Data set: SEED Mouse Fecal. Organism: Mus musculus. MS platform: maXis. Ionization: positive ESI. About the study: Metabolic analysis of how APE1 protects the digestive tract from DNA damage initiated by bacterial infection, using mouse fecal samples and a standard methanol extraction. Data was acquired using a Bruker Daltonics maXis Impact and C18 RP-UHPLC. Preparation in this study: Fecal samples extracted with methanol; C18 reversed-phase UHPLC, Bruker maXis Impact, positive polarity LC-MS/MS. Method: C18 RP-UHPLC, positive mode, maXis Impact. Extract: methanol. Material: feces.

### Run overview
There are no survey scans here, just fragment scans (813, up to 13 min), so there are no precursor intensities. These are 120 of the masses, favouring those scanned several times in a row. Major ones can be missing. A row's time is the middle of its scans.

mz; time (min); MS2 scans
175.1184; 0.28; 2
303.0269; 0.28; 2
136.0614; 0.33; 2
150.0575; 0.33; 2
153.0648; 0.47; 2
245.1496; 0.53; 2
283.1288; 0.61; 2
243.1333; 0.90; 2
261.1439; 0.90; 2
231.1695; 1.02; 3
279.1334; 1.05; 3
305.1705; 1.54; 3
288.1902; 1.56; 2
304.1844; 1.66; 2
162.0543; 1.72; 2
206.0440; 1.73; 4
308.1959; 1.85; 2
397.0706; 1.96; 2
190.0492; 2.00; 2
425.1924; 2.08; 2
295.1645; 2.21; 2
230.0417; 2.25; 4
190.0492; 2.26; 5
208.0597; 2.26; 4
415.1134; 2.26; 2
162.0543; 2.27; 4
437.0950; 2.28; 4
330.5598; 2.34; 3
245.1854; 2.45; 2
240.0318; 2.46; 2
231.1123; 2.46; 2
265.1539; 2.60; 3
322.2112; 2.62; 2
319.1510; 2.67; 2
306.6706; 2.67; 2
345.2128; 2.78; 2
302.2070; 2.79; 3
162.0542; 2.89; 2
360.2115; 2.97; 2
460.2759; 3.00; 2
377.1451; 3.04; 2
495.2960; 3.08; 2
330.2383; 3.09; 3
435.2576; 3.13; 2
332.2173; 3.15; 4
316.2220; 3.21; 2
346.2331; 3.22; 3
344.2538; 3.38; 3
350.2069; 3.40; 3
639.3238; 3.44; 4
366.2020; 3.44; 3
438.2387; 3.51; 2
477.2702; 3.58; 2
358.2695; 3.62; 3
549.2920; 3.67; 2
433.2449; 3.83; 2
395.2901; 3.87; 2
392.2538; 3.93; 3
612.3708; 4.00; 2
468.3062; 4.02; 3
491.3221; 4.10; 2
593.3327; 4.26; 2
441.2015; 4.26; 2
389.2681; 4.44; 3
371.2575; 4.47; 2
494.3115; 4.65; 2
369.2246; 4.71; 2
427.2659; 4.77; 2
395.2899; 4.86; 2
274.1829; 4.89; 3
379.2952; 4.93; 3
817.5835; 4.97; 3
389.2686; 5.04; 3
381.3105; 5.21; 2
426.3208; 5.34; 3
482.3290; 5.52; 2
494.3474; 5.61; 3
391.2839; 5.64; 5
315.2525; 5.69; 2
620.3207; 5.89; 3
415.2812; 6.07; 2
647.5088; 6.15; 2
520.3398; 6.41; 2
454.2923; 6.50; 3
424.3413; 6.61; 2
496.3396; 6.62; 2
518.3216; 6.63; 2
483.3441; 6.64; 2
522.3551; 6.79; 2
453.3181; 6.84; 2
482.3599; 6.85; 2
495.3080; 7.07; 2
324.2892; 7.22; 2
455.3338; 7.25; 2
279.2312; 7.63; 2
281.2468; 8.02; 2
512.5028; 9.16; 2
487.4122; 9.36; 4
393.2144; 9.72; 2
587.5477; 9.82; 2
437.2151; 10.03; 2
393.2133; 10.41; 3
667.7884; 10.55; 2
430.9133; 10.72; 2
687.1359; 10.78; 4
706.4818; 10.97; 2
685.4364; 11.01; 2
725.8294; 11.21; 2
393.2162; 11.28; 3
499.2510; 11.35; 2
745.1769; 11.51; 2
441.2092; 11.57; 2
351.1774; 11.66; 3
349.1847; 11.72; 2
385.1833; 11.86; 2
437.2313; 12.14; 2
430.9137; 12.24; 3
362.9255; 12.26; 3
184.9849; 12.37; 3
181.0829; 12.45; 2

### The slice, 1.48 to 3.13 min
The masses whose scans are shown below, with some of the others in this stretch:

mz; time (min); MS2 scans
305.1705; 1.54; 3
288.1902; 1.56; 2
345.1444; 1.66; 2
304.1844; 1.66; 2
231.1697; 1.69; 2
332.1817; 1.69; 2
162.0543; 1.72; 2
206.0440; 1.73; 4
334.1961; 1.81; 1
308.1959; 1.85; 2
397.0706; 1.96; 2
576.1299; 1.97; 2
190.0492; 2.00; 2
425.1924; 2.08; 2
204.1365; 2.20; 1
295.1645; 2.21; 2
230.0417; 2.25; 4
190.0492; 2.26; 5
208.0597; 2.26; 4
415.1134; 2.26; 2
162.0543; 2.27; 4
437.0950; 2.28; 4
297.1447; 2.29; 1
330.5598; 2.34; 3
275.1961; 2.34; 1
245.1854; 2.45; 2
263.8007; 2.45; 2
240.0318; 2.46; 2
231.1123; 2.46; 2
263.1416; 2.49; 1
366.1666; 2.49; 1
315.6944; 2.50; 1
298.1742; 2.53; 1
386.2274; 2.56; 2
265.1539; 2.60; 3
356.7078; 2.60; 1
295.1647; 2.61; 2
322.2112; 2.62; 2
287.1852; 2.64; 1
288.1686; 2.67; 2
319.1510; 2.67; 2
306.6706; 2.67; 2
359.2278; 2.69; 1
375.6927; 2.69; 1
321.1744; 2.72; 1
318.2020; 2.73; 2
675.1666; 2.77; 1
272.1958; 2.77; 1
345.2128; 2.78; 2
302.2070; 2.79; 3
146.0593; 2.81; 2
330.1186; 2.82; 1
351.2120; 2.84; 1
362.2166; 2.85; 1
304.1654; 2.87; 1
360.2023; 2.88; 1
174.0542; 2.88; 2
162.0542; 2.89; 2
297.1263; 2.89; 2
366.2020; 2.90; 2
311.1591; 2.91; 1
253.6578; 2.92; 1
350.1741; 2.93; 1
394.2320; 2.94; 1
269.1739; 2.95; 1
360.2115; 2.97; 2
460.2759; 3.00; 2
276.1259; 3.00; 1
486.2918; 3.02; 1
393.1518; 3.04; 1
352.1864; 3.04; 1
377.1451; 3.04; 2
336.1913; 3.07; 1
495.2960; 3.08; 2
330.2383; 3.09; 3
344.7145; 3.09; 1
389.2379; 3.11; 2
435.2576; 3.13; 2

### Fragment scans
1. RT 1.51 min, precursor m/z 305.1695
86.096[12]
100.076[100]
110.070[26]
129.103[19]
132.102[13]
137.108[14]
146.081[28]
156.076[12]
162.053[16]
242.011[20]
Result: Likely formula C13H24N2O6 ([M+H]+, ion C13H25N2O6+). A better scan would help confirm this.
Fragment ions:
- m/z 86.096 C5H12N+
- m/z 100.076 C5H10NO+
- m/z 129.103 C6H13N2O+ loss of C7H12O5
- m/z 132.102 C6H14NO2+ loss of C7H11NO4
- m/z 146.081 C6H12NO3+ loss of C7H13NO3
- m/z 162.053 C9H8NO2+

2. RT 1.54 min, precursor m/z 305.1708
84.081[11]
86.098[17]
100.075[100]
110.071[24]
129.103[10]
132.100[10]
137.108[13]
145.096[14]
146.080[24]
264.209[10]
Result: Likely formula C13H24N2O6 ([M+H]+, ion C13H25N2O6+). A better scan would help confirm this.
Fragment ions:
- m/z 84.081 C5H10N+
- m/z 100.075 C5H10NO+
- m/z 145.096 C6H13N2O2+ loss of C7H12O4
- m/z 146.080 C6H12NO3+ loss of C7H13NO3

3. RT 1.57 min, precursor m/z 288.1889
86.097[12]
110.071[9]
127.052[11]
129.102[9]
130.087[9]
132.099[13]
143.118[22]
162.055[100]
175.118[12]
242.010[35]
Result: By mass alone: 86.097 C5H12N+.

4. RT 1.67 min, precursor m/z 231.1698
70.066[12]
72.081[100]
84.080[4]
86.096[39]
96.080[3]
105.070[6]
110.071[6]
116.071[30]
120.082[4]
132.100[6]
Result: Likely formula C11H22N2O3 ([M+H]+, ion C11H23N2O3+). Class: Carboxylic acids and derivatives. A better scan would help confirm this.
Fragment ions:
- m/z 72.081 C4H10N+ loss of C7H13NO3
- m/z 84.080 C5H10N+ loss of C6H13NO3
- m/z 86.096 C5H12N+ loss of C6H11NO3
- m/z 105.070 C8H9+
- m/z 116.071 C5H10NO2+ loss of C6H13NO
Ranked candidates for C11H22N2O3 [M+H]+:
- Valylleucine, CC(C)CC(NC(=O)C(N)C(C)C)C(=O)O: 0.07
- ValylIsoleucine, CCC(C)C(NC(=O)C(N)C(C)C)C(=O)O: 0.04
- other: 0.89

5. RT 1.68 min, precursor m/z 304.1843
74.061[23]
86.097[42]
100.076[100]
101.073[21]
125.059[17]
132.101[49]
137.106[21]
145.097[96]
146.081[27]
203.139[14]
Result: By mass alone: 137.106 C8H13N2+, 132.101 C6H14NO2+, 125.059 C7H9O2+, 100.076 C5H10NO+, 86.097 C5H12N+. Often a marker: 86.097 (leucine or isoleucine immonium); isomers are possible.

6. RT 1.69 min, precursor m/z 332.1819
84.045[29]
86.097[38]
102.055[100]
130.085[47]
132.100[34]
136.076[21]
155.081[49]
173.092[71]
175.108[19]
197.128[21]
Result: Likely formula C14H25N3O6 ([M+H]+, ion C14H26N3O6+).
Fragment ions:
- m/z 84.045 C4H6NO+
- m/z 86.097 C5H12N+
- m/z 102.055 C4H8NO2+
- m/z 130.085 C6H12NO2+
- m/z 136.076 C8H10NO+ loss of C6H16N2O5
- m/z 155.081 C7H11N2O2+ loss of C7H15NO4
- m/z 173.092 C7H13N2O3+ loss of C7H13NO3
- m/z 175.108 C7H15N2O3+ loss of C7H11NO3
- m/z 197.128 C10H17N2O2+ loss of C4H9NO4

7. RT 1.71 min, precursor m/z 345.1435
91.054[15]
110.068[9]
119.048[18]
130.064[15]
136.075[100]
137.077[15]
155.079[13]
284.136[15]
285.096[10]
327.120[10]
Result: [M+H]+ of C18H20N2O5; a weak lead is Tyr-Tyr, NC(Cc1ccc(O)cc1)C(=O)NC(Cc1ccc(O)cc1)C(=O)O or something close to it. A better scan would help confirm this.
Fragment ions:
- m/z 91.054 C7H7+
- m/z 130.064 C9H8N+
- m/z 136.075 C8H10NO+

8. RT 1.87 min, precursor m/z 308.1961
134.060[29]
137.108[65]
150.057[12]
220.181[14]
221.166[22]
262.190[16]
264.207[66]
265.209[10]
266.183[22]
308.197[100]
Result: Likely formula C16H25N3O3 ([M+H]+, ion C16H26N3O3+). Class: Carboxylic acids and derivatives. A better scan would help confirm this.
Fragment ions:
- m/z 134.060 C8H8NO+ loss of C8H18N2O2
- m/z 137.108 C8H13N2+ loss of C8H13NO3
- m/z 220.181 C13H22N3+ loss of C3H4O3
- m/z 262.190 C15H24N3O+ loss of CH2O2
- m/z 264.207 C15H26N3O+ loss of CO2
- m/z 308.197 precursor
Ranked candidates for C16H25N3O3 [M+H]+:
- CC(=O)NC(CCCCNCCCc1cccnc1)C(=O)O (in silico): 0.12
- CC(=O)NC(CCCCN=c1cc(C)n(C)c(C)c1)C(=O)O (in silico): 0.03
- other: 0.85

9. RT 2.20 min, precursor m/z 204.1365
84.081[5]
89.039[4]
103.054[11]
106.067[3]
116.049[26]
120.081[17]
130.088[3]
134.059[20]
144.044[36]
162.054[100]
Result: By mass alone: 116.049 C8H6N+, 103.054 C8H7+, 84.081 C5H10N+.

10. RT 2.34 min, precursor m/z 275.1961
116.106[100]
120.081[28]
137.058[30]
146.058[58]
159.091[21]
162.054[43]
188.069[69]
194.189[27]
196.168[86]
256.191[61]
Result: Unassigned.

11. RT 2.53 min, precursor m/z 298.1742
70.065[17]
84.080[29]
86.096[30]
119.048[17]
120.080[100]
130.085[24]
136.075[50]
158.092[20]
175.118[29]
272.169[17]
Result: By mass alone: 158.092 C6H12N3O2+, 136.075 C8H10NO+, 86.096 C5H12N+, 70.065 C4H8N+. Often a marker: 136.075 (tyrosine immonium), 86.096 (leucine or isoleucine immonium), 70.065 (proline immonium); isomers are possible.

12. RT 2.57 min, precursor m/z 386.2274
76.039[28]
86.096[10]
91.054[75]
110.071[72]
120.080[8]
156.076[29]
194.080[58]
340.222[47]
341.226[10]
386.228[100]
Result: Best ion formula, uncertain: C18H32N3O6+.
Fragment ions:
- m/z 76.039 C2H6NO2+
- m/z 86.096 C5H12N+
- m/z 91.054 C7H7+
- m/z 110.071 C5H8N3+
- m/z 156.076 C6H10N3O2+
- m/z 194.080 C10H12NO3+ loss of C8H20N2O3
- m/z 340.222 C17H30N3O4+ loss of CH2O2
- m/z 386.228 precursor

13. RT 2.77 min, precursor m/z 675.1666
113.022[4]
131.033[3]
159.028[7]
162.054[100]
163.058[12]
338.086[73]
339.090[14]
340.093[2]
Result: Best ion formula, uncertain: C30H31N2O16+.
Fragment ions:
- m/z 113.022 C5H5O3+
- m/z 159.028 C6H7O5+
- m/z 162.054 C9H8NO2+
- m/z 338.086 C15H16NO8+

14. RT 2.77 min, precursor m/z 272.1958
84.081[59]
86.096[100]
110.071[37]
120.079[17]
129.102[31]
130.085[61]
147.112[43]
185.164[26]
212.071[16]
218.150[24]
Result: Best ion formula, uncertain: C13H26N3O3+. The call may need more than this one scan.
Fragment ions:
- m/z 84.081 C5H10N+ loss of C8H16N2O3
- m/z 86.096 C5H12N+ loss of C8H14N2O3
- m/z 110.071 C5H8N3+ loss of C8H18O3
- m/z 129.102 C6H13N2O+ loss of C7H13NO2
- m/z 130.085 C6H12NO2+ loss of C7H14N2O
- m/z 147.112 C6H15N2O2+ loss of C7H11NO
- m/z 185.164 C10H21N2O+ loss of C3H5NO2

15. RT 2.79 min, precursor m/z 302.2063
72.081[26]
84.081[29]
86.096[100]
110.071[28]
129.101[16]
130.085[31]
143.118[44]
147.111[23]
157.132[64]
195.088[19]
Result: Likely formula C14H27N3O4 ([M+H]+, ion C14H28N3O4+). A better scan would help confirm this.
Fragment ions:
- m/z 72.081 C4H10N+
- m/z 86.096 C5H12N+
- m/z 110.071 C5H8N3+ loss of C9H20O4
- m/z 130.085 C6H12NO2+ loss of C8H16N2O2
- m/z 143.118 C7H15N2O+ loss of C7H13NO3
- m/z 147.111 C6H15N2O2+ loss of C8H13NO2
- m/z 157.132 C8H17N2O+ loss of C6H11NO3
Ranked candidates for C14H27N3O4 [M+H]+:
- Ala-Leu-Val, CC(C)CC(NC(=O)C(C)N)C(=O)NC(C(=O)O)C(C)C: 0.11
- Ala-Ile-Val, CCC(C)C(NC(=O)C(C)N)C(=O)NC(C(=O)O)C(C)C: 0.10
- Leu-Ala-Val, CC(C)CC(N)C(=O)NC(C)C(=O)NC(C(=O)O)C(C)C: 0.03
- other: 0.76

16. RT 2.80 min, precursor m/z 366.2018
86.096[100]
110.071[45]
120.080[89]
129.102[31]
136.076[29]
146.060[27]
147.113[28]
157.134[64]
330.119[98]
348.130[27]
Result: Likely formula C18H27N3O5 ([M+H]+, ion C18H28N3O5+).
Fragment ions:
- m/z 86.096 C5H12N+
- m/z 110.071 C5H8N3+
- m/z 129.102 C6H13N2O+
- m/z 136.076 C8H10NO+
- m/z 146.060 C9H8NO+
- m/z 147.113 C6H15N2O2+
- m/z 157.134 C8H17N2O+

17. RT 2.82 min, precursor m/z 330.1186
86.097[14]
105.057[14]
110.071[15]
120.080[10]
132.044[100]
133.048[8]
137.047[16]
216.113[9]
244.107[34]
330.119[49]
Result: Likely formula C15H15N5O4 ([M+H]+, ion C15H16N5O4+). A better scan would help confirm this.
Fragment ions:
- m/z 105.057 C7H7N+•
- m/z 110.071 C5H8N3+
- m/z 132.044 C8H6NO+ loss of C7H10N4O3
- m/z 137.047 C7H7NO2+•
- m/z 216.113 C12H14N3O+ loss of C3H2N2O3
- m/z 244.107 C13H14N3O2+ loss of C2H2N2O2
- m/z 330.119 precursor

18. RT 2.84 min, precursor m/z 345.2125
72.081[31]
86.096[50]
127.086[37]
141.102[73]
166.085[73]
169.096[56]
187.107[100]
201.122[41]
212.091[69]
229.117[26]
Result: Likely formula C15H28N4O5 ([M+H]+, ion C15H29N4O5+).
Fragment ions:
- m/z 72.081 C4H10N+
- m/z 86.096 C5H12N+
- m/z 127.086 C6H11N2O+
- m/z 141.102 C7H13N2O+
- m/z 166.085 C9H12NO2+ loss of C6H17N3O3
- m/z 169.096 C8H13N2O2+ loss of C7H16N2O3
- m/z 187.107 C8H15N2O3+ loss of C7H14N2O2
- m/z 201.122 C9H17N2O3+ loss of C6H12N2O2
- m/z 212.091 C10H14NO4+ loss of C5H15N3O
- m/z 229.117 C10H17N2O4+ loss of C5H12N2O
Ranked candidates for C15H28N4O5 [M+H]+:
- Val-Asn-Leu, CC(C)CC(NC(=O)C(CC(N)=O)NC(=O)C(N)C(C)C)C(=O)O: 0.15
- Val-Asn-Ile, CCC(C)C(NC(=O)C(CC(N)=O)NC(=O)C(N)C(C)C)C(=O)O: 0.05
- other: 0.80

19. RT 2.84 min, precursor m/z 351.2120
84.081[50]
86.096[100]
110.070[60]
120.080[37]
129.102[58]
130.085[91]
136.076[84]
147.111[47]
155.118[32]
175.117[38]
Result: By mass alone: 155.118 C8H15N2O+, 129.102 C6H13N2O+, 86.096 C5H12N+. Often a marker: 86.096 (leucine or isoleucine immonium); isomers are possible.

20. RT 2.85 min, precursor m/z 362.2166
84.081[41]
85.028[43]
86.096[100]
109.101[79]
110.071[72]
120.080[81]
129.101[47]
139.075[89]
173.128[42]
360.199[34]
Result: Probably CAR 10:1;O3, C17H31NO7, as [M+H]+. A better scan would help confirm this.
Fragment ions:
- m/z 84.081 C5H10N+
- m/z 85.028 C4H5O2+
- m/z 86.096 C5H12N+
- m/z 109.101 C8H13+
- m/z 139.075 C8H11O2+

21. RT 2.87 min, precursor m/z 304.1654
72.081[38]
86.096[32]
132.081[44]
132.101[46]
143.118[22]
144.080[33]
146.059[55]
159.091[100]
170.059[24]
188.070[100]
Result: [M+H]+ of C16H21N3O3; a weak lead is Val-trp, CC(C)C(N)C(=O)NC(Cc1c[nH]c2ccccc12)C(=O)O or something close to it. Class: Carboxylic acids and derivatives.
Fragment ions:
- m/z 72.081 C4H10N+
- m/z 86.096 C5H12N+
- m/z 132.081 C9H10N+ loss of C7H12N2O3
- m/z 132.101 C6H14NO2+ loss of C10H8N2O
- m/z 143.118 C7H15N2O+ loss of C9H7NO2
- m/z 144.080 C10H10N+ loss of C6H12N2O3
- m/z 146.059 C9H8NO+ loss of C7H14N2O2
- m/z 159.091 C10H11N2+ loss of C6H11NO3
- m/z 170.059 C11H8NO+ loss of C5H14N2O2
- m/z 188.070 C11H10NO2+ loss of C5H12N2O

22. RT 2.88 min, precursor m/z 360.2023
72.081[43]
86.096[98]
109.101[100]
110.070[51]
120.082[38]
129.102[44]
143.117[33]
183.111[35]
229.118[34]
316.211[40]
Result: Losses from the precursor: CO2 to 316.211. By mass alone: 143.117 C7H15N2O+, 129.102 C6H13N2O+, 110.070 C5H8N3+, 109.101 C8H13+, 86.096 C5H12N+. Often a marker: 110.070 (histidine immonium), 86.096 (leucine or isoleucine immonium); isomers are possible. Formula candidates: C18H26N5O3+ 0.16.

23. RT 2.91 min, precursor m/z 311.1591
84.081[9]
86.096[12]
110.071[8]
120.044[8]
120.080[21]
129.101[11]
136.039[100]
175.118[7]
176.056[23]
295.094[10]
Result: Best ion formula, uncertain: C15H23N2O5+. The call may need more than this one scan.
Fragment ions:
- m/z 84.081 C5H10N+
- m/z 86.096 C5H12N+
- m/z 120.044 C7H6NO+ loss of C8H17NO4
- m/z 129.101 C6H13N2O+ loss of C9H10O4
- m/z 136.039 C7H6NO2+ loss of C8H17NO3

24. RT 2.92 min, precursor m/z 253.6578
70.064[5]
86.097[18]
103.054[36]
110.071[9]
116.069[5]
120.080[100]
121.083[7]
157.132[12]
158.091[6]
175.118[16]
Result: Not annotated.

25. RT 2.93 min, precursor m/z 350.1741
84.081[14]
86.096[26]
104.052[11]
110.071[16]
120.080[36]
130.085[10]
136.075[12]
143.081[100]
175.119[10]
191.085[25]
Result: [M+H]+ of C14H27N3O5S; a weak lead is Ser-Met-Leu, CSCCC(NC(=O)C(N)CO)C(=O)NC(CC(C)C)C(=O)O or something close to it. Class: Carboxylic acids and derivatives.
Fragment ions:
- m/z 84.081 C5H10N+
- m/z 86.096 C5H12N+
- m/z 104.052 C4H10NS+
- m/z 110.071 C5H8N3+
- m/z 130.085 C6H12NO2+
- m/z 136.075 C8H10NO+
- m/z 143.081 C6H11N2O2+
- m/z 191.085 C7H15N2O2S+ loss of C7H13NO3
Ranked candidates for C14H27N3O5S [M+H]+:
- Ser-Met-Leu, CSCCC(NC(=O)C(N)CO)C(=O)NC(CC(C)C)C(=O)O: 0.10
- Ser-Met-Ile, CCC(C)C(NC(=O)C(CCSC)NC(=O)C(N)CO)C(=O)O: 0.05
- other: 0.85

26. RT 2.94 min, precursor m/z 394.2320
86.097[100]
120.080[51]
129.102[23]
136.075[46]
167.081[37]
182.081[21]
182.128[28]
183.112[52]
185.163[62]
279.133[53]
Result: Best ion formula, uncertain: C20H32N3O5+.
Fragment ions:
- m/z 86.097 C5H12N+
- m/z 129.102 C6H13N2O+
- m/z 136.075 C8H10NO+
- m/z 167.081 C8H11N2O2+
- m/z 182.081 C9H12NO3+
- m/z 182.128 C9H16N3O+
- m/z 183.112 C9H15N2O2+
- m/z 185.163 C10H21N2O+
- m/z 279.133 C14H19N2O4+ loss of C6H13NO

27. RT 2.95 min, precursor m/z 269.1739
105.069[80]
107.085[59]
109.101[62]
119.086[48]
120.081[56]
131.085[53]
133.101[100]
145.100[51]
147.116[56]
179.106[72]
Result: By mass alone: 133.101 C10H13+, 109.101 C8H13+, 107.085 C8H11+, 105.069 C8H9+.

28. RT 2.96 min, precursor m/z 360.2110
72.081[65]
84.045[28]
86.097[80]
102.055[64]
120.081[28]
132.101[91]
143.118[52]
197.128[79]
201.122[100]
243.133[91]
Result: Likely formula C16H29N3O6 ([M+H]+, ion C16H30N3O6+).
Fragment ions:
- m/z 72.081 C4H10N+
- m/z 84.045 C4H6NO+
- m/z 86.097 C5H12N+
- m/z 102.055 C4H8NO2+
- m/z 132.101 C6H14NO2+
- m/z 143.118 C7H15N2O+
- m/z 197.128 C10H17N2O2+ loss of C6H13NO4
- m/z 201.122 C9H17N2O3+ loss of C7H13NO3
- m/z 243.133 C11H19N2O4+ loss of C5H11NO2
Ranked candidates for C16H29N3O6 [M+H]+:
- Val-Glu-Leu, CC(C)CC(NC(=O)C(CCC(=O)O)NC(=O)C(N)C(C)C)C(=O)O: 0.11
- Glu-Leu-Val, CC(C)CC(NC(=O)C(N)CCC(=O)O)C(=O)NC(C(=O)O)C(C)C: 0.06
- Val-Glu-Ile, CCC(C)C(NC(=O)C(CCC(=O)O)NC(=O)C(N)C(C)C)C(=O)O: 0.06
- Glu-Val-Leu, CC(C)CC(NC(=O)C(NC(=O)C(N)CCC(=O)O)C(C)C)C(=O)O: 0.04
- Glu-Ile-Val, CCC(C)C(NC(=O)C(N)CCC(=O)O)C(=O)NC(C(=O)O)C(C)C: 0.03
- other: 0.70

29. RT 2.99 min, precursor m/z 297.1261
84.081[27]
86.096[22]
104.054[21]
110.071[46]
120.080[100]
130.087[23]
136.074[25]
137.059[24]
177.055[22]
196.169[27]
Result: Best ion formula, uncertain: C14H21N2O3S+.
Fragment ions:
- m/z 84.081 C5H10N+
- m/z 86.096 C5H12N+
- m/z 130.087 C6H12NO2+ loss of C8H9NOS
- m/z 136.074 C8H10NO+ loss of C6H11NO2S
- m/z 137.059 C8H9O2+ loss of C6H12N2OS
- m/z 177.055 C10H9O3+ loss of C4H12N2S

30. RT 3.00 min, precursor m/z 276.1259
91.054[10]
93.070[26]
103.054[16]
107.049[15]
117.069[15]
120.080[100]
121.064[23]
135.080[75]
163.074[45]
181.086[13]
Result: Best ion formula, uncertain: C12H22NO4S+. The call may need more than this one scan.
Fragment ions:
- m/z 91.054 C7H7+
- m/z 93.070 C7H9+ loss of C5H13NO4S
- m/z 103.054 C8H7+
- m/z 107.049 C7H7O+
- m/z 117.069 C9H9+
- m/z 121.064 C8H9O+
- m/z 135.080 C9H11O+
- m/z 163.074 C10H11O2+
- m/z 181.086 C10H13O3+
Ranked candidates for C12H21NO4S [M+H]+:
- 2-(7-carboxyheptyl)-1,3-thiazolidine-4-carboxylic acid, O=C(O)CCCCCCCC1NC(C(=O)O)CS1: 0.42
- other: 0.58

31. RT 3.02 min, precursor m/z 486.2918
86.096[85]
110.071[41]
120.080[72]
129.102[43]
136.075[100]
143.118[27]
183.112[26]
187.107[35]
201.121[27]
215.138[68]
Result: Likely formula C22H39N5O7 ([M+H]+, ion C22H40N5O7+). Class: Polypeptides. A better scan would help confirm this.
Fragment ions:
- m/z 86.096 C5H12N+
- m/z 110.071 C5H8N3+
- m/z 129.102 C6H13N2O+
- m/z 136.075 C8H10NO+
- m/z 143.118 C7H15N2O+
- m/z 183.112 C9H15N2O2+
- m/z 187.107 C8H15N2O3+
- m/z 215.138 C10H19N2O3+

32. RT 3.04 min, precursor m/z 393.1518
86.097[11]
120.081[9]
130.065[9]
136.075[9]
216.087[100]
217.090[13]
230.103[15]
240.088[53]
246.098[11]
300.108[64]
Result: [M+H]+ of C16H20N6O6; best candidate, uncertain: COC(=O)NC(C(=O)OC)C(O)Cc1c(C)nc2n(C)c3nc[nH]c3c(=O)n12.
Fragment ions:
- m/z 86.097 C5H12N+
- m/z 130.065 C9H8N+
- m/z 136.075 C8H10NO+
- m/z 216.087 C10H10N5O+ loss of C6H11NO5
- m/z 230.103 C11H12N5O+ loss of C5H9NO5
- m/z 240.088 C12H10N5O+ loss of C4H11NO5
- m/z 246.098 C11H12N5O2+ loss of C5H9NO4
- m/z 300.108 C14H14N5O3+ loss of C2H7NO3
Ranked candidates for C16H20N6O6 [M+H]+:
- COC(=O)NC(C(=O)OC)C(O)Cc1c(C)nc2n(C)c3nc[nH]c3c(=O)n12: 0.63
- COC(=O)NC(CC(O)c1c(C)nc2n(C)c3nc[nH]c3c(=O)n12)C(=O)OC (in silico): 0.03
- other: 0.34

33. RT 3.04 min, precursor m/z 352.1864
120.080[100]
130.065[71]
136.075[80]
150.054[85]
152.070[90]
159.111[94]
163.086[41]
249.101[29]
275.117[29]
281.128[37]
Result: Likely formula C17H25N3O5 ([M+H]+, ion C17H26N3O5+).
Fragment ions:
- m/z 130.065 C9H8N+
- m/z 136.075 C8H10NO+
- m/z 150.054 C8H8NO2+
- m/z 152.070 C8H10NO2+
- m/z 159.111 C7H15N2O2+ loss of C10H11NO3
- m/z 163.086 C9H11N2O+ loss of C8H15NO4
- m/z 249.101 C16H13N2O+
- m/z 281.128 C17H17N2O2+
Ranked candidates for C17H25N3O5 [M+H]+:
- Val-Ser-Phe, CC(C)C(N)C(=O)NC(CO)C(=O)NC(Cc1ccccc1)C(=O)O: 0.15
- Ser-Val-Phe, CC(C)C(NC(=O)C(N)CO)C(=O)NC(Cc1ccccc1)C(=O)O: 0.06
- other: 0.79

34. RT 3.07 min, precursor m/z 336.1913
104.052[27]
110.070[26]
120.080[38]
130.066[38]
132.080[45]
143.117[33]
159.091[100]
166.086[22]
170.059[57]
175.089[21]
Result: Likely formula C17H25N3O4 ([M+H]+, ion C17H26N3O4+). A better scan would help confirm this.
Fragment ions:
- m/z 110.070 C5H8N3+
- m/z 132.080 C9H10N+
- m/z 143.117 C7H15N2O+ loss of C10H11NO3
- m/z 159.091 C10H11N2+ loss of C7H15NO4
- m/z 166.086 C9H12NO2+ loss of C8H14N2O2
- m/z 170.059 C11H8NO+

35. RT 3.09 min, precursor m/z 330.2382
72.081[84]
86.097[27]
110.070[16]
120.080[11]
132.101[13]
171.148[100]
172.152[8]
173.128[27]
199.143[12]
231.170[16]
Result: Likely formula C16H31N3O4 ([M+H]+, ion C16H32N3O4+).
Fragment ions:
- m/z 72.081 C4H10N+
- m/z 86.097 C5H12N+
- m/z 110.070 C5H8N3+
- m/z 132.101 C6H14NO2+ loss of C10H18N2O2
- m/z 171.148 C9H19N2O+ loss of C7H13NO3
- m/z 173.128 C8H17N2O2+ loss of C8H15NO2
- m/z 199.143 C10H19N2O2+ loss of C6H13NO2
- m/z 231.170 C11H23N2O3+ loss of C5H9NO
Ranked candidates for C16H31N3O4 [M+H]+:
- Val-Val-Leu, CC(C)CC(NC(=O)C(NC(=O)C(N)C(C)C)C(C)C)C(=O)O: 0.29
- Val-Val-Ile, CCC(C)C(NC(=O)C(NC(=O)C(N)C(C)C)C(C)C)C(=O)O: 0.18
- other: 0.53

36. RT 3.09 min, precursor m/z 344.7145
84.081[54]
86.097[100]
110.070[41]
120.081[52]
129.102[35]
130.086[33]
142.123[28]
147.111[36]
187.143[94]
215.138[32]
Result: By mass alone: 142.123 C8H16NO+, 130.086 C6H12NO2+, 129.102 C6H13N2O+, 110.070 C5H8N3+, 84.081 C5H10N+. Often a marker: 110.070 (histidine immonium), 84.081 (lysine or pipecolate immonium); isomers are possible.

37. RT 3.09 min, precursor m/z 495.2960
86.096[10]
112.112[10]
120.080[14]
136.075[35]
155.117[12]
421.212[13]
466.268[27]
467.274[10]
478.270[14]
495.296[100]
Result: Best ion formula, uncertain: C28H39N4O4+.
Fragment ions:
- m/z 86.096 C5H12N+
- m/z 112.112 C7H14N+
- m/z 136.075 C8H10NO+
- m/z 155.117 C8H15N2O+
- m/z 466.268 C27H36N3O4+ loss of CH3N
- m/z 478.270 C28H36N3O4+ loss of NH3
- m/z 495.296 precursor
Ranked candidates for C28H38N4O4 [M+H]+:
- O=C1CC2NCCCNCCCCN(CCCN1)C(=O)CCc1ccc(O)c(c1)Oc1ccc2cc1 (in silico): 0.15
- other: 0.85

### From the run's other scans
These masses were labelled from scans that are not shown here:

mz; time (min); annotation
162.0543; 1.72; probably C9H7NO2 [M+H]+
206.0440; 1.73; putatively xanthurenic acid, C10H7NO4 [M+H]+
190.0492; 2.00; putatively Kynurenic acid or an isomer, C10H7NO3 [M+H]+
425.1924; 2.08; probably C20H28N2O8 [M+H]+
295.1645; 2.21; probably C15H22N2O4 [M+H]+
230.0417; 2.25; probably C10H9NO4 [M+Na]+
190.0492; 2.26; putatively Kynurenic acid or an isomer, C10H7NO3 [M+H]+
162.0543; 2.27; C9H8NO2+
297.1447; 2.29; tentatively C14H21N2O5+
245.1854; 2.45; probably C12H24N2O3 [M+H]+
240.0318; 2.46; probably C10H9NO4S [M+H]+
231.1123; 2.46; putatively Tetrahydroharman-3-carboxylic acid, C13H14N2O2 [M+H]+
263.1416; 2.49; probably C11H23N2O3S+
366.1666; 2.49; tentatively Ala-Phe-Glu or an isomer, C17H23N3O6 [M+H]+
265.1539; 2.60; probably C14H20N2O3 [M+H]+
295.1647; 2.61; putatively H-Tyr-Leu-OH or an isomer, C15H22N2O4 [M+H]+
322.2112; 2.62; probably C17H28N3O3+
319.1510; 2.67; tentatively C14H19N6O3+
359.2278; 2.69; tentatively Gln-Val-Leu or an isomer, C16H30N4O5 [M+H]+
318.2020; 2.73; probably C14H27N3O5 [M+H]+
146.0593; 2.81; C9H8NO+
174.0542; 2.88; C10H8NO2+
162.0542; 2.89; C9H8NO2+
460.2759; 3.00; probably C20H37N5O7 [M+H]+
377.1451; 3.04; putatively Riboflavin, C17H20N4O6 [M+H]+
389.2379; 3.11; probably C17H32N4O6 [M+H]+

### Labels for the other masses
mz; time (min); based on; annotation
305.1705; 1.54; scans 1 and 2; probably C13H24N2O6 [M+H]+
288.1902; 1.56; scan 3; unlabelled
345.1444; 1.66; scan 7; tentatively Tyr-Tyr or an isomer, C18H20N2O5 [M+H]+
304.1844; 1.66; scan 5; unlabelled
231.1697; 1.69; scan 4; probably C11H22N2O3 [M+H]+
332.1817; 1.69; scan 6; probably C14H25N3O6 [M+H]+
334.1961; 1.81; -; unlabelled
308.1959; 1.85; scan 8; probably C16H25N3O3 [M+H]+
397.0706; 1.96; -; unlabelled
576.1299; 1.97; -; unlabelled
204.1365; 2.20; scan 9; unlabelled
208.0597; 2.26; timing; probably [M+H]+ of the molecule that gives 230.0417 (C10H9NO4)
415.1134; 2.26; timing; probably [2M+H]+ of the molecule that gives 230.0417 (C10H9NO4)
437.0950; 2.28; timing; probably [2M+Na]+ of the molecule that gives 230.0417 (C10H9NO4)
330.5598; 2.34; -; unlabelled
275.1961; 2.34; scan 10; unlabelled
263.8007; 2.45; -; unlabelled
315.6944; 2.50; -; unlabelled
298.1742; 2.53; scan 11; unlabelled
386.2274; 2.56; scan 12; tentatively C18H32N3O6+
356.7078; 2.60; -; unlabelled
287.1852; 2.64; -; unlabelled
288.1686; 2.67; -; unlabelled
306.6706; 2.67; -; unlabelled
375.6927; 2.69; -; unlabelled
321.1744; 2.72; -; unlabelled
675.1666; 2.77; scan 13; tentatively C30H31N2O16+
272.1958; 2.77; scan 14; tentatively C13H26N3O3+
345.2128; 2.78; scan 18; probably C15H28N4O5 [M+H]+
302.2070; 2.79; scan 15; probably C14H27N3O4 [M+H]+
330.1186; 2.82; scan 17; probably C15H15N5O4 [M+H]+
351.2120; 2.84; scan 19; unlabelled
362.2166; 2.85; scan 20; likely CAR 10:1;O3, C17H31NO7 [M+H]+
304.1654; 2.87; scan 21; tentatively Val-trp or an isomer, C16H21N3O3 [M+H]+
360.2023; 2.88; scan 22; unlabelled
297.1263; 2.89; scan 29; tentatively C14H21N2O3S+
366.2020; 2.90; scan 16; probably C18H27N3O5 [M+H]+
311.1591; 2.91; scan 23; tentatively C15H23N2O5+
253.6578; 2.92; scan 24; unlabelled
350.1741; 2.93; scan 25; tentatively Ser-Met-Leu or an isomer, C14H27N3O5S [M+H]+
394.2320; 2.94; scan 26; tentatively C20H32N3O5+
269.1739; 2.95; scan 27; unlabelled
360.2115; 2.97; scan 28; probably C16H29N3O6 [M+H]+
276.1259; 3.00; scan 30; tentatively C12H22NO4S+
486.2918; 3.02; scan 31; probably C22H39N5O7 [M+H]+
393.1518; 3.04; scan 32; tentatively COC(=O)NC(C(=O)OC)C(O)Cc1c(C)nc2n(C)c3nc[nH]c3c(=O)n12, C16H20N6O6 [M+H]+
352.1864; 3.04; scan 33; probably C17H25N3O5 [M+H]+
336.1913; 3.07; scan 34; probably C17H25N3O4 [M+H]+
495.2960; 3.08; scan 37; tentatively C28H39N4O4+
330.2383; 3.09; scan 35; probably C16H31N3O4 [M+H]+
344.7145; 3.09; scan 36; unlabelled
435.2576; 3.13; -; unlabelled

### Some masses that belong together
- At 2.25 min, 4 masses probably come from one molecule, C10H9NO4: 230.0417 [M+Na]+, 208.0597 [M+H]+, 415.1134 [2M+H]+ and 437.0950 [2M+Na]+.